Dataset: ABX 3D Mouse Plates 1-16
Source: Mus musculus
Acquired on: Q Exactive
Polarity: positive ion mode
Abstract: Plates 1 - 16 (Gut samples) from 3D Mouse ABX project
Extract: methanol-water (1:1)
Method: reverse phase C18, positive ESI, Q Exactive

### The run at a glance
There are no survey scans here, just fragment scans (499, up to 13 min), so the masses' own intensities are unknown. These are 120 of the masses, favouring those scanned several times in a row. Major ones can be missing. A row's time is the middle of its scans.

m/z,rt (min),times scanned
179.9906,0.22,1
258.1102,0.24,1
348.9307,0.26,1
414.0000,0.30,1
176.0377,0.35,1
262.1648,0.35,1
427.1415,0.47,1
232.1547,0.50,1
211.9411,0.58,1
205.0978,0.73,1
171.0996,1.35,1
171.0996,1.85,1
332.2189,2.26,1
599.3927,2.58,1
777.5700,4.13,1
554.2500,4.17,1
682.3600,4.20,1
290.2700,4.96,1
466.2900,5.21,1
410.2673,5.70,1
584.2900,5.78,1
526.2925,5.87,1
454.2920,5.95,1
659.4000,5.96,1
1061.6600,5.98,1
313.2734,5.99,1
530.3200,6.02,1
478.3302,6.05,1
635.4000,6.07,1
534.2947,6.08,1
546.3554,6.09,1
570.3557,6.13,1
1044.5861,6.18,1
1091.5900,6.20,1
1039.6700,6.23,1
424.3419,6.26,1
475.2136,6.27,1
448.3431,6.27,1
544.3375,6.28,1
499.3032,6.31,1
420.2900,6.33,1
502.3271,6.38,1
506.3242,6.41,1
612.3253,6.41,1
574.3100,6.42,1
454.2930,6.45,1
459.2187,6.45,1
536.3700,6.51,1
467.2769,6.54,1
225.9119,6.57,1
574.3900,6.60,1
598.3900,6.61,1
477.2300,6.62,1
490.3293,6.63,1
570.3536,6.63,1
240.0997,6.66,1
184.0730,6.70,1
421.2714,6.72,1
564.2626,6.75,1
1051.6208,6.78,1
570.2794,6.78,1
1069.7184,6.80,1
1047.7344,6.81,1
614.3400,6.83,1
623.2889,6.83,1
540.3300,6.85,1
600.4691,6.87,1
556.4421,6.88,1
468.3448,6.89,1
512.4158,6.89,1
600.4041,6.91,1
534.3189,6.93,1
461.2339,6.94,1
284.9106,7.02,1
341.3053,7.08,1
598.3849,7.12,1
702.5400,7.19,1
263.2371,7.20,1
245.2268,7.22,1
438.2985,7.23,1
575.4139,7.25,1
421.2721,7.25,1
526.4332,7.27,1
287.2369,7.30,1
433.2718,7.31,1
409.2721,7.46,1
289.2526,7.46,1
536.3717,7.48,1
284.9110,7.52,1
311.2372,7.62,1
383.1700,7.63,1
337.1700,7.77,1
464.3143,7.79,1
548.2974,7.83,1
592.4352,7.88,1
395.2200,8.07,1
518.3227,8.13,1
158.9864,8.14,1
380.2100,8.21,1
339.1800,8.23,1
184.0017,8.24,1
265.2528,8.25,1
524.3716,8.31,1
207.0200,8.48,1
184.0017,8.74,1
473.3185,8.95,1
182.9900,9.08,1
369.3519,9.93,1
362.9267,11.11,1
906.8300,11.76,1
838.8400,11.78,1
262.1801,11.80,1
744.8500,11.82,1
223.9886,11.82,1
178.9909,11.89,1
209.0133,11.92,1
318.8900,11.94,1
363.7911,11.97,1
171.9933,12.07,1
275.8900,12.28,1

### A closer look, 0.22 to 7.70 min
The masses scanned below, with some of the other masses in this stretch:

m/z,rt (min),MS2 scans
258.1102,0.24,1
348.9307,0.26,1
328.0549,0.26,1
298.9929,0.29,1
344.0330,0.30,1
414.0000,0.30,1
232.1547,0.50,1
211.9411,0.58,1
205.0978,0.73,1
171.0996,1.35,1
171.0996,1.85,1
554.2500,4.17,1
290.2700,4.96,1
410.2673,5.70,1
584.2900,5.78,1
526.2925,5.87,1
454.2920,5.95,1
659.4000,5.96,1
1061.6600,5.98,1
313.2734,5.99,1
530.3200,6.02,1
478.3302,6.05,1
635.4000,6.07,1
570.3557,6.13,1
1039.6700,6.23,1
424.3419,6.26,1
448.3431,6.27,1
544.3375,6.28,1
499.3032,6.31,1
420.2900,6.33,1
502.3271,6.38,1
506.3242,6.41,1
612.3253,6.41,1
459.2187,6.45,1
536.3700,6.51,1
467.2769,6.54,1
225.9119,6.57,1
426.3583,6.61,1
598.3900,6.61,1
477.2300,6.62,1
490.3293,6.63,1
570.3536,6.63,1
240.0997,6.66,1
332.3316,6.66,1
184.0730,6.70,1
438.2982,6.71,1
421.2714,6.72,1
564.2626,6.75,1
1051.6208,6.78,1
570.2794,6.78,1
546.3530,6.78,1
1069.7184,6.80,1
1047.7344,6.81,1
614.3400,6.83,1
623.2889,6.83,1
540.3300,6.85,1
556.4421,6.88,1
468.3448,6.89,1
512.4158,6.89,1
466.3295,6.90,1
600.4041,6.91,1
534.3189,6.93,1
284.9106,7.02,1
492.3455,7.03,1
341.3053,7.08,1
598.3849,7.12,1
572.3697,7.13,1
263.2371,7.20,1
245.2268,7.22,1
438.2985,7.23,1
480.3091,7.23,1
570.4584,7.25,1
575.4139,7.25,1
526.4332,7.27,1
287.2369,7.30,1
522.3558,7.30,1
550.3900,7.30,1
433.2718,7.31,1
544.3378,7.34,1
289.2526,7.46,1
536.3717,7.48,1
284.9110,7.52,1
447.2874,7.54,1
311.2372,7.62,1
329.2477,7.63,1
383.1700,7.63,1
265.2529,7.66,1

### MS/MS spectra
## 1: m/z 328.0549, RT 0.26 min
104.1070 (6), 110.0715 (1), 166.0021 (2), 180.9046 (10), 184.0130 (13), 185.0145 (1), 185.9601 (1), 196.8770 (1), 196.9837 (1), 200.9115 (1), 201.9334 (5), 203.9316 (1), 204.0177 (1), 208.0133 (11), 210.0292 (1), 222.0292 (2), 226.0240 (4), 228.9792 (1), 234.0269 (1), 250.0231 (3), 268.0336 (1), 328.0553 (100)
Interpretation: Losses from the precursor: C2H4O2 to 268.0336, C6H10O5 to 166.0021. Fragments with one fitting formula: 110.0715 C5H8N3+, 104.1070 C5H14NO+. Commonly read as 104.1070 (choline), though other structures fit. No formula scored well. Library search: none.

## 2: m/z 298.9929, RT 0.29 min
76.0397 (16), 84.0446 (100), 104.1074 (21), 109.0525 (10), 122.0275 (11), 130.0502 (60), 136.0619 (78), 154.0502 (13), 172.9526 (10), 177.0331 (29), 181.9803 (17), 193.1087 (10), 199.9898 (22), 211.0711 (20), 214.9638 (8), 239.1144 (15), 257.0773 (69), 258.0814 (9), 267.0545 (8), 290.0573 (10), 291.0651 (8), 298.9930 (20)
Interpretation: Fragments with one fitting formula: 84.0446 C4H6NO+, 76.0397 C2H6NO2+. Commonly read as 84.0446 (glutamate or glutamine fragment), though other structures fit. No formula scored well. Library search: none.

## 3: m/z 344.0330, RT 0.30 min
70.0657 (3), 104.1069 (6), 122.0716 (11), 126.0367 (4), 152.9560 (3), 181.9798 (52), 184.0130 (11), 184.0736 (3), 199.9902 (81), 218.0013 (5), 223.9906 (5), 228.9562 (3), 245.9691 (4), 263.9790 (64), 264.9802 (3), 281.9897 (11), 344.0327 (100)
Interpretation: Losses from the precursor: C6H10O5 to 181.9798. Fragments with one fitting formula: 122.0716 C6H8N3+, 104.1069 C5H14NO+. No formula scored well. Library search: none.

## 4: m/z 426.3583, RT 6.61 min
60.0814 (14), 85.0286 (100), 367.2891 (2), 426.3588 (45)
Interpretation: The ion is C25H48NO4+. Estimated probability 1.00. Likely class: Fatty Acyls.
Peak assignments:
60.0814 C3H10N+
85.0286 C4H5O2+
426.3588 precursor

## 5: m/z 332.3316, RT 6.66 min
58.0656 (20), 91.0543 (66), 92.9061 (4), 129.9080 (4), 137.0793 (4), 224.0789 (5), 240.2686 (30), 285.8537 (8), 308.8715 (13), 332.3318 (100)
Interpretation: Benzyl-dimethyl-tetradecylammonium, CCCCCCCCCCCCCC[N+](C)(C)Cc1ccccc1 or a close isomer (C23H42N, [M]+). Estimated probability 0.93. Likely class: Benzene and substituted derivatives.
Peak assignments:
58.0656 C3H8N+
91.0543 C7H7+
240.2686 C16H34N+ loss of C7H8
332.3318 precursor

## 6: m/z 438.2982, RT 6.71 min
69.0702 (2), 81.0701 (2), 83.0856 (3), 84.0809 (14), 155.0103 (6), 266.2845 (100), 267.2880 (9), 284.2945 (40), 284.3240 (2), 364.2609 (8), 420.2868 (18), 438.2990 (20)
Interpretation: C21H44NO6P, seen as [M+H]+: LPE O-16:1. Compound class: ether lysophosphatidylethanolamine.
Peak assignments:
81.0701 C6H9+
83.0856 C6H11+
84.0809 C5H10N+
155.0103 C3H8O5P+
266.2845 C18H36N+ loss of C3H9O6P
284.2945 C18H38NO+ loss of C3H7O5P
364.2609 C18H39NO4P+ loss of C3H6O2
420.2868 C21H43NO5P+ loss of H2O
438.2990 precursor

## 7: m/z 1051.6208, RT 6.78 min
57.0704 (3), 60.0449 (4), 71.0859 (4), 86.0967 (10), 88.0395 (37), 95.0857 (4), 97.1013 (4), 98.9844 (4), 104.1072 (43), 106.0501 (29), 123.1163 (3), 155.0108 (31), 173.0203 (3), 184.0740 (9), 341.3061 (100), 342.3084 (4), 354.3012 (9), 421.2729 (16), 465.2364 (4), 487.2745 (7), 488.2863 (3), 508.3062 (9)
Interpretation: The ion is C48H97N2O18P2+. Estimated probability 0.96. Likely class: Glycerophospholipids.
Peak assignments:
60.0449 C2H6NO+
86.0967 C5H12N+
88.0395 C3H6NO2+
97.1013 C7H13+
104.1072 C5H14NO+
106.0501 C3H8NO3+
155.0108 C3H8O5P+
184.0740 C5H15NO4P+
341.3061 C21H41O3+
354.3012 C21H40NO3+

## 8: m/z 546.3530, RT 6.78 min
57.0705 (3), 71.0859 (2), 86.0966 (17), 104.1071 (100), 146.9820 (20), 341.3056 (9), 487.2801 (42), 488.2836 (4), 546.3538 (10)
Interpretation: The ion is C26H54NNaO7P+. Estimated probability 1.00. Likely class: Glycerophospholipids.
Peak assignments:
86.0966 C5H12N+
104.1071 C5H14NO+
146.9820 C2H5NaO4P+
341.3056 C21H41O3+
487.2801 C23H45NaO7P+ loss of C3H9N
546.3538 precursor

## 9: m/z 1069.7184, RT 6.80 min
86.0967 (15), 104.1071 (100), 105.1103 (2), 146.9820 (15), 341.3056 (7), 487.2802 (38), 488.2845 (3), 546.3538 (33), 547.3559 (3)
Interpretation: The ion is C52H108N2NaO14P2+. Estimated probability 0.99. Likely class: Glycerophospholipids.
Peak assignments:
86.0967 C5H12N+
104.1071 C5H14NO+
146.9820 C2H5NaO4P+

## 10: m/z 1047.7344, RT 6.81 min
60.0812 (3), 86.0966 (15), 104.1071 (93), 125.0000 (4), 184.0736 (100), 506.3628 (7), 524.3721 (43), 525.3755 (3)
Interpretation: The ion is C52H109N2O14P2+. Estimated probability 0.99. Likely class: Glycerophospholipids.
Peak assignments:
86.0966 C5H12N+
104.1071 C5H14NO+
184.0736 C5H15NO4P+

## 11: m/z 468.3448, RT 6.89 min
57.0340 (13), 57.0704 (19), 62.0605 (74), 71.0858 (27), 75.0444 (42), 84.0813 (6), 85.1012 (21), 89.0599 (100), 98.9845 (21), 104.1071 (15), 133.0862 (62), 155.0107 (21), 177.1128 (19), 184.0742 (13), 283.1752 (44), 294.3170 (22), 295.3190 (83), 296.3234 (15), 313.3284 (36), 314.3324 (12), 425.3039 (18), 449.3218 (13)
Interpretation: The ion is C23H51NO6P+. Estimated probability 1.00. Likely class: Glycerophospholipids.
Peak assignments:
57.0340 C3H5O+
57.0704 C4H9+
62.0605 C2H8NO+
71.0858 C5H11+
75.0444 C3H7O2+
84.0813 C5H10N+
85.1012 C6H13+
98.9845 H4O4P+
104.1071 C5H14NO+
155.0107 C3H8O5P+
184.0742 C5H15NO4P+
294.3170 C20H40N+
425.3039 C21H46O6P+ loss of C2H5N

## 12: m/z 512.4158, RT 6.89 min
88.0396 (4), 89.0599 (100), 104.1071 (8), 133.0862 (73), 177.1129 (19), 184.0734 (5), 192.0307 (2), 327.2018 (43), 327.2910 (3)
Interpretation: C26H58NO8+; most likely C26H54O8 as [M+NH4]+. No structure assigned. Estimated probability 0.96. Likely class: Organooxygen compounds.
Peak assignments:
89.0599 C4H9O2+
133.0862 C6H13O3+
177.1129 C8H17O4+
327.2018 C14H31O8+ loss of C12H27N

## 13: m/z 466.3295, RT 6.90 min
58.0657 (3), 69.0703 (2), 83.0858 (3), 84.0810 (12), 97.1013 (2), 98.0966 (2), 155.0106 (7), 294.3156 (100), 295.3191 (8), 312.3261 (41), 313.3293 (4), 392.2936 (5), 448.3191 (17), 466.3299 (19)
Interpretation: C23H49NO6P+; most likely C23H48NO6P as [M+H]+. No structure assigned. Estimated probability 0.97. Likely class: Glycerophospholipids.
Peak assignments:
84.0810 C5H10N+
155.0106 C3H8O5P+
294.3156 C20H40N+ loss of C3H9O6P
312.3261 C20H42NO+ loss of C3H7O5P
392.2936 C20H43NO4P+ loss of C3H6O2
448.3191 C23H47NO5P+ loss of H2O
466.3299 precursor

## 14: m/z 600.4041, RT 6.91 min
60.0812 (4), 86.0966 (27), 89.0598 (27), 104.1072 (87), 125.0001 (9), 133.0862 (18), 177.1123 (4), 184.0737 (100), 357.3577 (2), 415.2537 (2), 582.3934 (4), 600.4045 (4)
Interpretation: Lipid: LPC 24:4 (C32H58NO7P, [M+H]+).
Peak assignments:
86.0966 C5H12N+
104.1072 C5H14NO+
125.0001 C2H6O4P+
184.0737 C5H15NO4P+
582.3934 C32H57NO6P+ loss of H2O
600.4045 precursor

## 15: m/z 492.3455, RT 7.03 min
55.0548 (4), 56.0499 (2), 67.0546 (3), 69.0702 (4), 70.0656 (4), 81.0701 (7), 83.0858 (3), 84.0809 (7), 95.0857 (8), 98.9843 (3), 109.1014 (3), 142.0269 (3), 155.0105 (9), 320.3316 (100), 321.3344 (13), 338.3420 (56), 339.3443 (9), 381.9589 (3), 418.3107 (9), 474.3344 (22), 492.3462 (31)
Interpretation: [M+H]+ of LPE O-20:2, C25H50NO6P. Estimated probability 0.94.
Peak assignments:
81.0701 C6H9+
84.0809 C5H10N+
95.0857 C7H11+
155.0105 C3H8O5P+
320.3316 C22H42N+ loss of C3H9O6P
338.3420 C22H44NO+ loss of C3H7O5P
474.3344 C25H49NO5P+ loss of H2O
492.3462 precursor

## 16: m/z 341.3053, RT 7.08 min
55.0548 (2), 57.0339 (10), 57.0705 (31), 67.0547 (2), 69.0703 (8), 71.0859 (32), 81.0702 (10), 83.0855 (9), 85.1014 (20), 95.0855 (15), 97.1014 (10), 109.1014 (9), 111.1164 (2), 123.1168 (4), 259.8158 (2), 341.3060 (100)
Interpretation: The ion is C21H41O3+. Estimated probability 1.00. Likely class: Glycerolipids.
Peak assignments:
55.0548 C4H7+
57.0339 C3H5O+
57.0705 C4H9+
67.0547 C5H7+
69.0703 C5H9+
71.0859 C5H11+
81.0702 C6H9+
83.0855 C6H11+
85.1014 C6H13+
95.0855 C7H11+
97.1014 C7H13+
109.1014 C8H13+
111.1164 C8H15+
123.1168 C9H15+
341.3060 precursor

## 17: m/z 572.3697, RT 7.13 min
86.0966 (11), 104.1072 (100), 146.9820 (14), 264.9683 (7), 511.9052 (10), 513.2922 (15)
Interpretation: C28H56NNaO7P+; most likely C28H56NO7P as [M+Na]+. No structure assigned. Estimated probability 0.97. Likely class: Glycerophospholipids.
Peak assignments:
86.0966 C5H12N+
104.1072 C5H14NO+
146.9820 C2H5NaO4P+

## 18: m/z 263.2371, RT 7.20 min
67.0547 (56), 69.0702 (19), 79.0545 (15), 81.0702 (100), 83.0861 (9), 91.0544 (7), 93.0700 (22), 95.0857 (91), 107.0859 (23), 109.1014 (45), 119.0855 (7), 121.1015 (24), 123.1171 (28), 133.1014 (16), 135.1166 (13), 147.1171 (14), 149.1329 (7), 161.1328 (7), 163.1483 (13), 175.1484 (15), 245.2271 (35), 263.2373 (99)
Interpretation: The ion is C18H31O+. Estimated probability 1.00. Likely class: Fatty Acyls.
Peak assignments:
67.0547 C5H7+ loss of C13H24O
69.0702 C5H9+ loss of C13H22O
79.0545 C6H7+ loss of C12H24O
81.0702 C6H9+ loss of C12H22O
83.0861 C6H11+ loss of C12H20O
91.0544 C7H7+ loss of C11H24O
93.0700 C7H9+ loss of C11H22O
95.0857 C7H11+ loss of C11H20O
107.0859 C8H11+ loss of C10H20O
109.1014 C8H13+ loss of C10H18O
119.0855 C9H11+ loss of C9H20O
121.1015 C9H13+ loss of C9H18O
123.1171 C9H15+ loss of C9H16O
133.1014 C10H13+ loss of C8H18O
135.1166 C10H15+ loss of C8H16O
147.1171 C11H15+ loss of C7H16O
149.1329 C11H17+ loss of C7H14O
161.1328 C12H17+ loss of C6H14O
163.1483 C12H19+ loss of C6H12O
175.1484 C13H19+ loss of C5H12O
245.2271 C18H29+ loss of H2O
263.2373 precursor

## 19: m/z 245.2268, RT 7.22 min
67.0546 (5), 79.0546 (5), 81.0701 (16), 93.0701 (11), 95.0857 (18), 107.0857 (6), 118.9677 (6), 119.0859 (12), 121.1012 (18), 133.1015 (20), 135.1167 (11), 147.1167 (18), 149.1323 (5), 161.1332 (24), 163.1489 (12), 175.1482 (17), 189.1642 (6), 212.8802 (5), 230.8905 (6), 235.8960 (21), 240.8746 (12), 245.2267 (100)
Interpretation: The ion is C18H29+. Estimated probability 0.96.
Possible structures for C18H30O [M+H-H2O]+ (probability):
octadeca-7,9,12,15-tetraen-6-ol, CCC=CCC=CCC=CC=CC(O)CCCCC: 0.14
octadeca-4,6,9,12-tetraen-3-ol, CCCCCC=CCC=CCC=CC=CC(O)CC: 0.09
not listed: 0.77
Peak assignments:
67.0546 C5H7+ loss of C13H22
79.0546 C6H7+ loss of C12H22
81.0701 C6H9+ loss of C12H20
93.0701 C7H9+ loss of C11H20
95.0857 C7H11+ loss of C11H18
107.0857 C8H11+ loss of C10H18
119.0859 C9H11+ loss of C9H18
121.1012 C9H13+ loss of C9H16
133.1015 C10H13+ loss of C8H16
135.1167 C10H15+ loss of C8H14
147.1167 C11H15+ loss of C7H14
149.1323 C11H17+ loss of C7H12
161.1332 C12H17+ loss of C6H12
163.1489 C12H19+ loss of C6H10
175.1482 C13H19+ loss of C5H10
189.1642 C14H21+ loss of C4H8
245.2267 precursor

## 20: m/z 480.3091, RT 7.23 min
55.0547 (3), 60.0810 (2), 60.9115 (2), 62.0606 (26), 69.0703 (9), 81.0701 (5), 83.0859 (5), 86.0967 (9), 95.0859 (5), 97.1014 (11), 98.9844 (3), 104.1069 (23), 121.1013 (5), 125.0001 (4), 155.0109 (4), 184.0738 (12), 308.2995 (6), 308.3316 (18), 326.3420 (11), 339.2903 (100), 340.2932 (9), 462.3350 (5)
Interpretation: The ion is C23H47NO7P+. Estimated probability 1.00. Likely class: Glycerophospholipids.
Peak assignments:
62.0606 C2H8NO+
69.0703 C5H9+
81.0701 C6H9+
83.0859 C6H11+
86.0967 C5H12N+
95.0859 C7H11+
97.1014 C7H13+
104.1069 C5H14NO+
121.1013 C9H13+
155.0109 C3H8O5P+
184.0738 C5H15NO4P+
308.3316 C21H42N+ loss of C2H5O7P
326.3420 C21H44NO+ loss of C2H3O6P
339.2903 C21H39O3+ loss of C2H8NO4P

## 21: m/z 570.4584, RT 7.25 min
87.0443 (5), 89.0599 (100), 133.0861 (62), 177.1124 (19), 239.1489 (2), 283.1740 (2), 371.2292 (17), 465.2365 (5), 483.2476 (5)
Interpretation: C29H64NO9+; most likely C29H60O9 as [M+NH4]+. No structure assigned. Estimated probability 0.95. Likely class: Organooxygen compounds.
Possible structures for C29H60O9 [M+NH4]+ (probability):
CCCCCCCCCCCC(C)OCCOCCOCCOCCOCCOCCOCCOCCO: 0.26
CCCCCCCCCCCCCOCCOCCOCCOCCOCCOCCOCCOCCO: 0.14
CCCCCCCCCCC(CC)OCCOCCOCCOCCOCCOCCOCCOCCO (in silico): 0.04
CCCCCCC(CCCCCC)OCCOCCOCCOCCOCCOCCOCCOCCO (in silico): 0.03
not listed: 0.53
Peak assignments:
87.0443 C4H7O2+
89.0599 C4H9O2+
133.0861 C6H13O3+
177.1124 C8H17O4+
371.2292 C16H35O9+ loss of C13H29N

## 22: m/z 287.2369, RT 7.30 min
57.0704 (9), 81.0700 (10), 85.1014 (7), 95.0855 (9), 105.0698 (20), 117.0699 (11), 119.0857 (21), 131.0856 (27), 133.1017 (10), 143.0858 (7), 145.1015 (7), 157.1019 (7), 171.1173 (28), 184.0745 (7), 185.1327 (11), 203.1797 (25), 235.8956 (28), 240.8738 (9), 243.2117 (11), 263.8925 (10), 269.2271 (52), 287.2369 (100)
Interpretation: The ion is C20H31O+. Estimated probability 1.00.
Possible structures for C20H32O2 [M+H-H2O]+ (probability):
6-(4-octylphenyl)hexanoic acid, CCCCCCCCc1ccc(CCCCCC(=O)O)cc1: 0.10
CCCCCCC=CC1CC=CC1CC=CCCCC(=O)O: 0.07
6-(7-heptylcyclohepta-2,5-dien-1-yl)hex-5-enoic acid, CCCCCCCC1C=CCC=CC1C=CCCCC(=O)O: 0.06
not listed: 0.77
Peak assignments:
57.0704 C4H9+
81.0700 C6H9+
85.1014 C6H13+
95.0855 C7H11+ loss of C13H20O
105.0698 C8H9+ loss of C12H22O
117.0699 C9H9+ loss of C11H22O
119.0857 C9H11+ loss of C11H20O
131.0856 C10H11+ loss of C10H20O
133.1017 C10H13+ loss of C10H18O
143.0858 C11H11+ loss of C9H20O
145.1015 C11H13+ loss of C9H18O
157.1019 C12H13+ loss of C8H18O
171.1173 C13H15+ loss of C7H16O
185.1327 C14H17+ loss of C6H14O
203.1797 C15H23+ loss of C5H8O
243.2117 C18H27+ loss of C2H4O
269.2271 C20H29+ loss of H2O
287.2369 precursor

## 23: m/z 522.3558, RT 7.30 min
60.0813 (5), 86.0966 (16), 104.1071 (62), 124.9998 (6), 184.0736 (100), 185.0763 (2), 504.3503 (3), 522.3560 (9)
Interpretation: LPC 18:1, C26H52NO7P, [M+H]+; lysophosphatidylcholine by its class-specific fragments. The chain is known only by its carbons and double bonds.
Peak assignments:
60.0813 C3H10N+
86.0966 C5H12N+
104.1071 C5H14NO+
124.9998 C2H6O4P+
184.0736 C5H15NO4P+
522.3560 precursor

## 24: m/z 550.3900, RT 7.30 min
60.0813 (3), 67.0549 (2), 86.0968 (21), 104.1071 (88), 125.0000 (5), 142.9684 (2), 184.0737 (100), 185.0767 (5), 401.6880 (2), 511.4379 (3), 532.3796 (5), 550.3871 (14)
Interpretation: The ion is C28H57NO7P+. Estimated probability 1.00. Likely class: Glycerophospholipids.
Peak assignments:
86.0968 C5H12N+
104.1071 C5H14NO+
125.0000 C2H6O4P+
184.0737 C5H15NO4P+
550.3871 precursor

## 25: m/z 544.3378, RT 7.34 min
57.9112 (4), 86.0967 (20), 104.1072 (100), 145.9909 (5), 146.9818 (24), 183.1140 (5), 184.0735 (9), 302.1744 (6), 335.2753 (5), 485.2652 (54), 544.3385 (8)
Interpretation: Comes out with scan 23, and the two masses fit one molecule, C26H52NO7P, as [M+H]+ there and [M+Na]+ here. The ion is then C26H52NNaO7P+.
Peak assignments:
86.0967 C5H12N+
104.1072 C5H14NO+
146.9818 C2H5NaO4P+
302.1744 C11H29NO6P+
485.2652 C23H43NaO7P+ loss of C3H9N
544.3385 precursor

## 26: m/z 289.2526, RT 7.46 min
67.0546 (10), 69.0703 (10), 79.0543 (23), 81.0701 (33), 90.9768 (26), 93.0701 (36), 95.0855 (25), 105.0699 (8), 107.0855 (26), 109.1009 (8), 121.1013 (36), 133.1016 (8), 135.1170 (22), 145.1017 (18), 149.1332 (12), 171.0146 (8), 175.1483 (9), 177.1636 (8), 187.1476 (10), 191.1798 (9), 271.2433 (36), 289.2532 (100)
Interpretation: The ion is C20H33O+. Estimated probability 1.00. Likely class: Fatty Acyls.
Peak assignments:
67.0546 C5H7+
69.0703 C5H9+
79.0543 C6H7+
81.0701 C6H9+
93.0701 C7H9+ loss of C13H24O
95.0855 C7H11+ loss of C13H22O
105.0699 C8H9+ loss of C12H24O
107.0855 C8H11+ loss of C12H22O
109.1009 C8H13+ loss of C12H20O
121.1013 C9H13+ loss of C11H20O
133.1016 C10H13+ loss of C10H20O
135.1170 C10H15+ loss of C10H18O
145.1017 C11H13+ loss of C9H20O
149.1332 C11H17+ loss of C9H16O
175.1483 C13H19+ loss of C7H14O
177.1636 C13H21+ loss of C7H12O
187.1476 C14H19+ loss of C6H14O
191.1798 C14H23+ loss of C6H10O
271.2433 C20H31+ loss of H2O
289.2532 precursor

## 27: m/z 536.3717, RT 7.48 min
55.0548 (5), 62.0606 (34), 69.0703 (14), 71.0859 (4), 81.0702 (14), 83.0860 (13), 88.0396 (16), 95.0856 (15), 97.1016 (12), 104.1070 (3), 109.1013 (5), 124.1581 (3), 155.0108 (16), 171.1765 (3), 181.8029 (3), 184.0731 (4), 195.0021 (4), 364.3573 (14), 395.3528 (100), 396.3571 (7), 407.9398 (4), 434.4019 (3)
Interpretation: Lipid: LPE 22:1 (C27H54NO7P, [M+H]+).
Peak assignments:
55.0548 C4H7+
62.0606 C2H8NO+
69.0703 C5H9+
81.0702 C6H9+
83.0860 C6H11+
88.0396 C3H6NO2+
95.0856 C7H11+
97.1016 C7H13+
109.1013 C8H13+
155.0108 C3H8O5P+
364.3573 C24H46NO+ loss of C3H9O6P
395.3528 C25H47O3+ loss of C2H8NO4P

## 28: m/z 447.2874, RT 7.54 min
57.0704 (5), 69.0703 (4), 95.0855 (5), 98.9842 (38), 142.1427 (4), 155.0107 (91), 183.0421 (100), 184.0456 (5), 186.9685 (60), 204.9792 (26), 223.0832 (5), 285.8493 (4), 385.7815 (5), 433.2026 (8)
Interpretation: The ion is C28H40NaO3+. This ion alone may not settle the call. Estimated probability 0.95.
Peak assignments:
57.0704 C4H9+
69.0703 C5H9+
95.0855 C7H11+
183.0421 C10H8NaO2+

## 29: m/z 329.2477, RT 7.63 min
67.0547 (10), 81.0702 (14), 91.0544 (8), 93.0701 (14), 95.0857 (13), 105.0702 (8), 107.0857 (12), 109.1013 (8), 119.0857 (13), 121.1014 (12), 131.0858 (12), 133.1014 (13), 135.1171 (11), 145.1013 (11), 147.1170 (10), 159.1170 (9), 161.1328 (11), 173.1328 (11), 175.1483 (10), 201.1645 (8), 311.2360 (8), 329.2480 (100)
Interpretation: The ion is C22H33O2+. Estimated probability 1.00. Likely class: Fatty Acyls.
Peak assignments:
67.0547 C5H7+
81.0702 C6H9+
91.0544 C7H7+
93.0701 C7H9+
95.0857 C7H11+
105.0702 C8H9+
107.0857 C8H11+
109.1013 C8H13+
119.0857 C9H11+
121.1014 C9H13+
131.0858 C10H11+ loss of C12H22O2
133.1014 C10H13+ loss of C12H20O2
135.1171 C10H15+ loss of C12H18O2
145.1013 C11H13+ loss of C11H20O2
147.1170 C11H15+ loss of C11H18O2
159.1170 C12H15+ loss of C10H18O2
161.1328 C12H17+ loss of C10H16O2
173.1328 C13H17+ loss of C9H16O2
175.1483 C13H19+ loss of C9H14O2
201.1645 C15H21+ loss of C7H12O2
329.2480 precursor

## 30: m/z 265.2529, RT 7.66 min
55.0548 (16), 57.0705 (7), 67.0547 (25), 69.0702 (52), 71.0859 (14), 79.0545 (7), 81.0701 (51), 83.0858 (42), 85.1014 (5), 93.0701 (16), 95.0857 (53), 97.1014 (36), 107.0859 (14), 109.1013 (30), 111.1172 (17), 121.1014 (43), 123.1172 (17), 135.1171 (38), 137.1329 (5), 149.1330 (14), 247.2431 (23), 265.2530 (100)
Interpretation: The ion is C18H33O+. Estimated probability 1.00. Likely class: Fatty Acyls.
Peak assignments:
55.0548 C4H7+
57.0705 C4H9+
67.0547 C5H7+ loss of C13H26O
69.0702 C5H9+ loss of C13H24O
71.0859 C5H11+ loss of C13H22O
79.0545 C6H7+ loss of C12H26O
81.0701 C6H9+ loss of C12H24O
83.0858 C6H11+ loss of C12H22O
85.1014 C6H13+ loss of C12H20O
93.0701 C7H9+ loss of C11H24O
95.0857 C7H11+ loss of C11H22O
97.1014 C7H13+ loss of C11H20O
107.0859 C8H11+ loss of C10H22O
109.1013 C8H13+ loss of C10H20O
111.1172 C8H15+ loss of C10H18O
121.1014 C9H13+ loss of C9H20O
123.1172 C9H15+ loss of C9H18O
135.1171 C10H15+ loss of C8H18O
137.1329 C10H17+ loss of C8H16O
149.1330 C11H17+ loss of C7H16O
247.2431 C18H31+ loss of H2O
265.2530 precursor

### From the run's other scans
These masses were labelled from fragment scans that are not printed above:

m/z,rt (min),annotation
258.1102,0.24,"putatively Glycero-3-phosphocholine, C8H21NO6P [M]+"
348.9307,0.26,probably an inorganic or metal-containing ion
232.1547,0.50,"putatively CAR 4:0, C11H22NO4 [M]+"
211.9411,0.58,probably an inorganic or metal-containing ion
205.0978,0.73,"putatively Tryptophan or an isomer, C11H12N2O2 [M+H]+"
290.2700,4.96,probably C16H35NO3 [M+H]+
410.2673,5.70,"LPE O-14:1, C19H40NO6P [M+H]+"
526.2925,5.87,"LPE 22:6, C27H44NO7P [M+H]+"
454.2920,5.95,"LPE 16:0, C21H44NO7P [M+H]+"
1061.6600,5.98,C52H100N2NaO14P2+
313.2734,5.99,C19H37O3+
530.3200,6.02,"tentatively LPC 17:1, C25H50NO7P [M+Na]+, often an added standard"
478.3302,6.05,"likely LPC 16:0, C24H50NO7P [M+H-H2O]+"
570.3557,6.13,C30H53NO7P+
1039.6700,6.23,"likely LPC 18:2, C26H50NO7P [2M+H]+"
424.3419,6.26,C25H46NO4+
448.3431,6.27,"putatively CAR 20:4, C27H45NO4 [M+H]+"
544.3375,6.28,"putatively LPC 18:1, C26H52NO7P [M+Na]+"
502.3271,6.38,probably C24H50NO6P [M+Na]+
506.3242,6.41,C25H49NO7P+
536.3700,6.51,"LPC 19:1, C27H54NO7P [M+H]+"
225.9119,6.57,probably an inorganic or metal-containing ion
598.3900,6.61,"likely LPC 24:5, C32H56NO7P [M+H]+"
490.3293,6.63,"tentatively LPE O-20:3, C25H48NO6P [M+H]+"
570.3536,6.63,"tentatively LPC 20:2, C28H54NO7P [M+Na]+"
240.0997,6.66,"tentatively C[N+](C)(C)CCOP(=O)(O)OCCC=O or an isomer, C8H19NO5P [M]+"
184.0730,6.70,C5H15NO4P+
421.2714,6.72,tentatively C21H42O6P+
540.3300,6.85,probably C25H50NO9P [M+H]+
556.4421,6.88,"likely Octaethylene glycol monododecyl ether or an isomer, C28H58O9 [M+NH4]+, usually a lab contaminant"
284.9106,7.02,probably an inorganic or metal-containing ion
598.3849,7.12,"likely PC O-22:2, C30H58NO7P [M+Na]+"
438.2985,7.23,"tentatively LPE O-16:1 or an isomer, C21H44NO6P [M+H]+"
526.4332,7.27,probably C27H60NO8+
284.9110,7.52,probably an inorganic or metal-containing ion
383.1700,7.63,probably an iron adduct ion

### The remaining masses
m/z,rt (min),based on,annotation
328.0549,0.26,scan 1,not assigned
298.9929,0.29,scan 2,not assigned
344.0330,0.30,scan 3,not assigned
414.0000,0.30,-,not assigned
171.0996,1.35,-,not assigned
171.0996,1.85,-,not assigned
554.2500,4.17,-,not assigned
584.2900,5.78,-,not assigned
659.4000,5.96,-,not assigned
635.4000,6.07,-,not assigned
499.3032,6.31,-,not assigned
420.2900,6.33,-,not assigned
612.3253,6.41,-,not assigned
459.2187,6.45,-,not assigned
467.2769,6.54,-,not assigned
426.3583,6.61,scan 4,C25H48NO4+
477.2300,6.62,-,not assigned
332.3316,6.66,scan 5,"Benzyl-dimethyl-tetradecylammonium or an isomer, C23H42N [M]+, usually a lab contaminant"
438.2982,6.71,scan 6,"putatively LPE O-16:1, C21H44NO6P [M+H]+"
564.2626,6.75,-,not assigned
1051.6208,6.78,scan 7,C48H97N2O18P2+
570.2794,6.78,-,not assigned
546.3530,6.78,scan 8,C26H54NNaO7P+
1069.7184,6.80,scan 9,C52H108N2NaO14P2+
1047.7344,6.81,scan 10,C52H109N2O14P2+
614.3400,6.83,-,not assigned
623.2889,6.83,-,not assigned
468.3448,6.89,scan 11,C23H51NO6P+
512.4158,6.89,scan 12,probably C26H54O8 [M+NH4]+
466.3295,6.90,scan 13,probably C23H48NO6P [M+H]+
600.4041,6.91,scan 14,"LPC 24:4, C32H58NO7P [M+H]+"
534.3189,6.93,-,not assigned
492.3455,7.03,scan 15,"LPE O-20:2, C25H50NO6P [M+H]+"
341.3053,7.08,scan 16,C21H41O3+
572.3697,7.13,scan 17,probably C28H56NO7P [M+Na]+
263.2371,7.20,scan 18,C18H31O+
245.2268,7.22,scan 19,C18H29+
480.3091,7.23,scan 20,C23H47NO7P+
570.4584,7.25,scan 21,probably C29H60O9 [M+NH4]+
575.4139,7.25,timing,probably [M+Na]+ of the molecule that gives 570.4584 (C29H60O9)
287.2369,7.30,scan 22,C20H31O+
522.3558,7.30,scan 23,"LPC 18:1, C26H52NO7P [M+H]+"
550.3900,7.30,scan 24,C28H57NO7P+
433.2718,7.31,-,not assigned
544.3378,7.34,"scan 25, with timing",probably [M+Na]+ of the molecule that gives 522.3558 (LPC 18:1)
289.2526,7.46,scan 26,C20H33O+
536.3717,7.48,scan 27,"LPE 22:1, C27H54NO7P [M+H]+"
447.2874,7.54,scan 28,probably C28H40NaO3+
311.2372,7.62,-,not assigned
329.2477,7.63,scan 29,C22H33O2+
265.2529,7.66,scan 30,C18H33O+

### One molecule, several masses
- At 7.25 min, 2 masses probably come from one molecule, C29H60O9: 570.4584 [M+NH4]+ and 575.4139 [M+Na]+.
- At 7.30 min, 2 masses probably come from one molecule, LPC 18:1 (C26H52NO7P): 522.3558 [M+H]+ and 544.3378 [M+Na]+.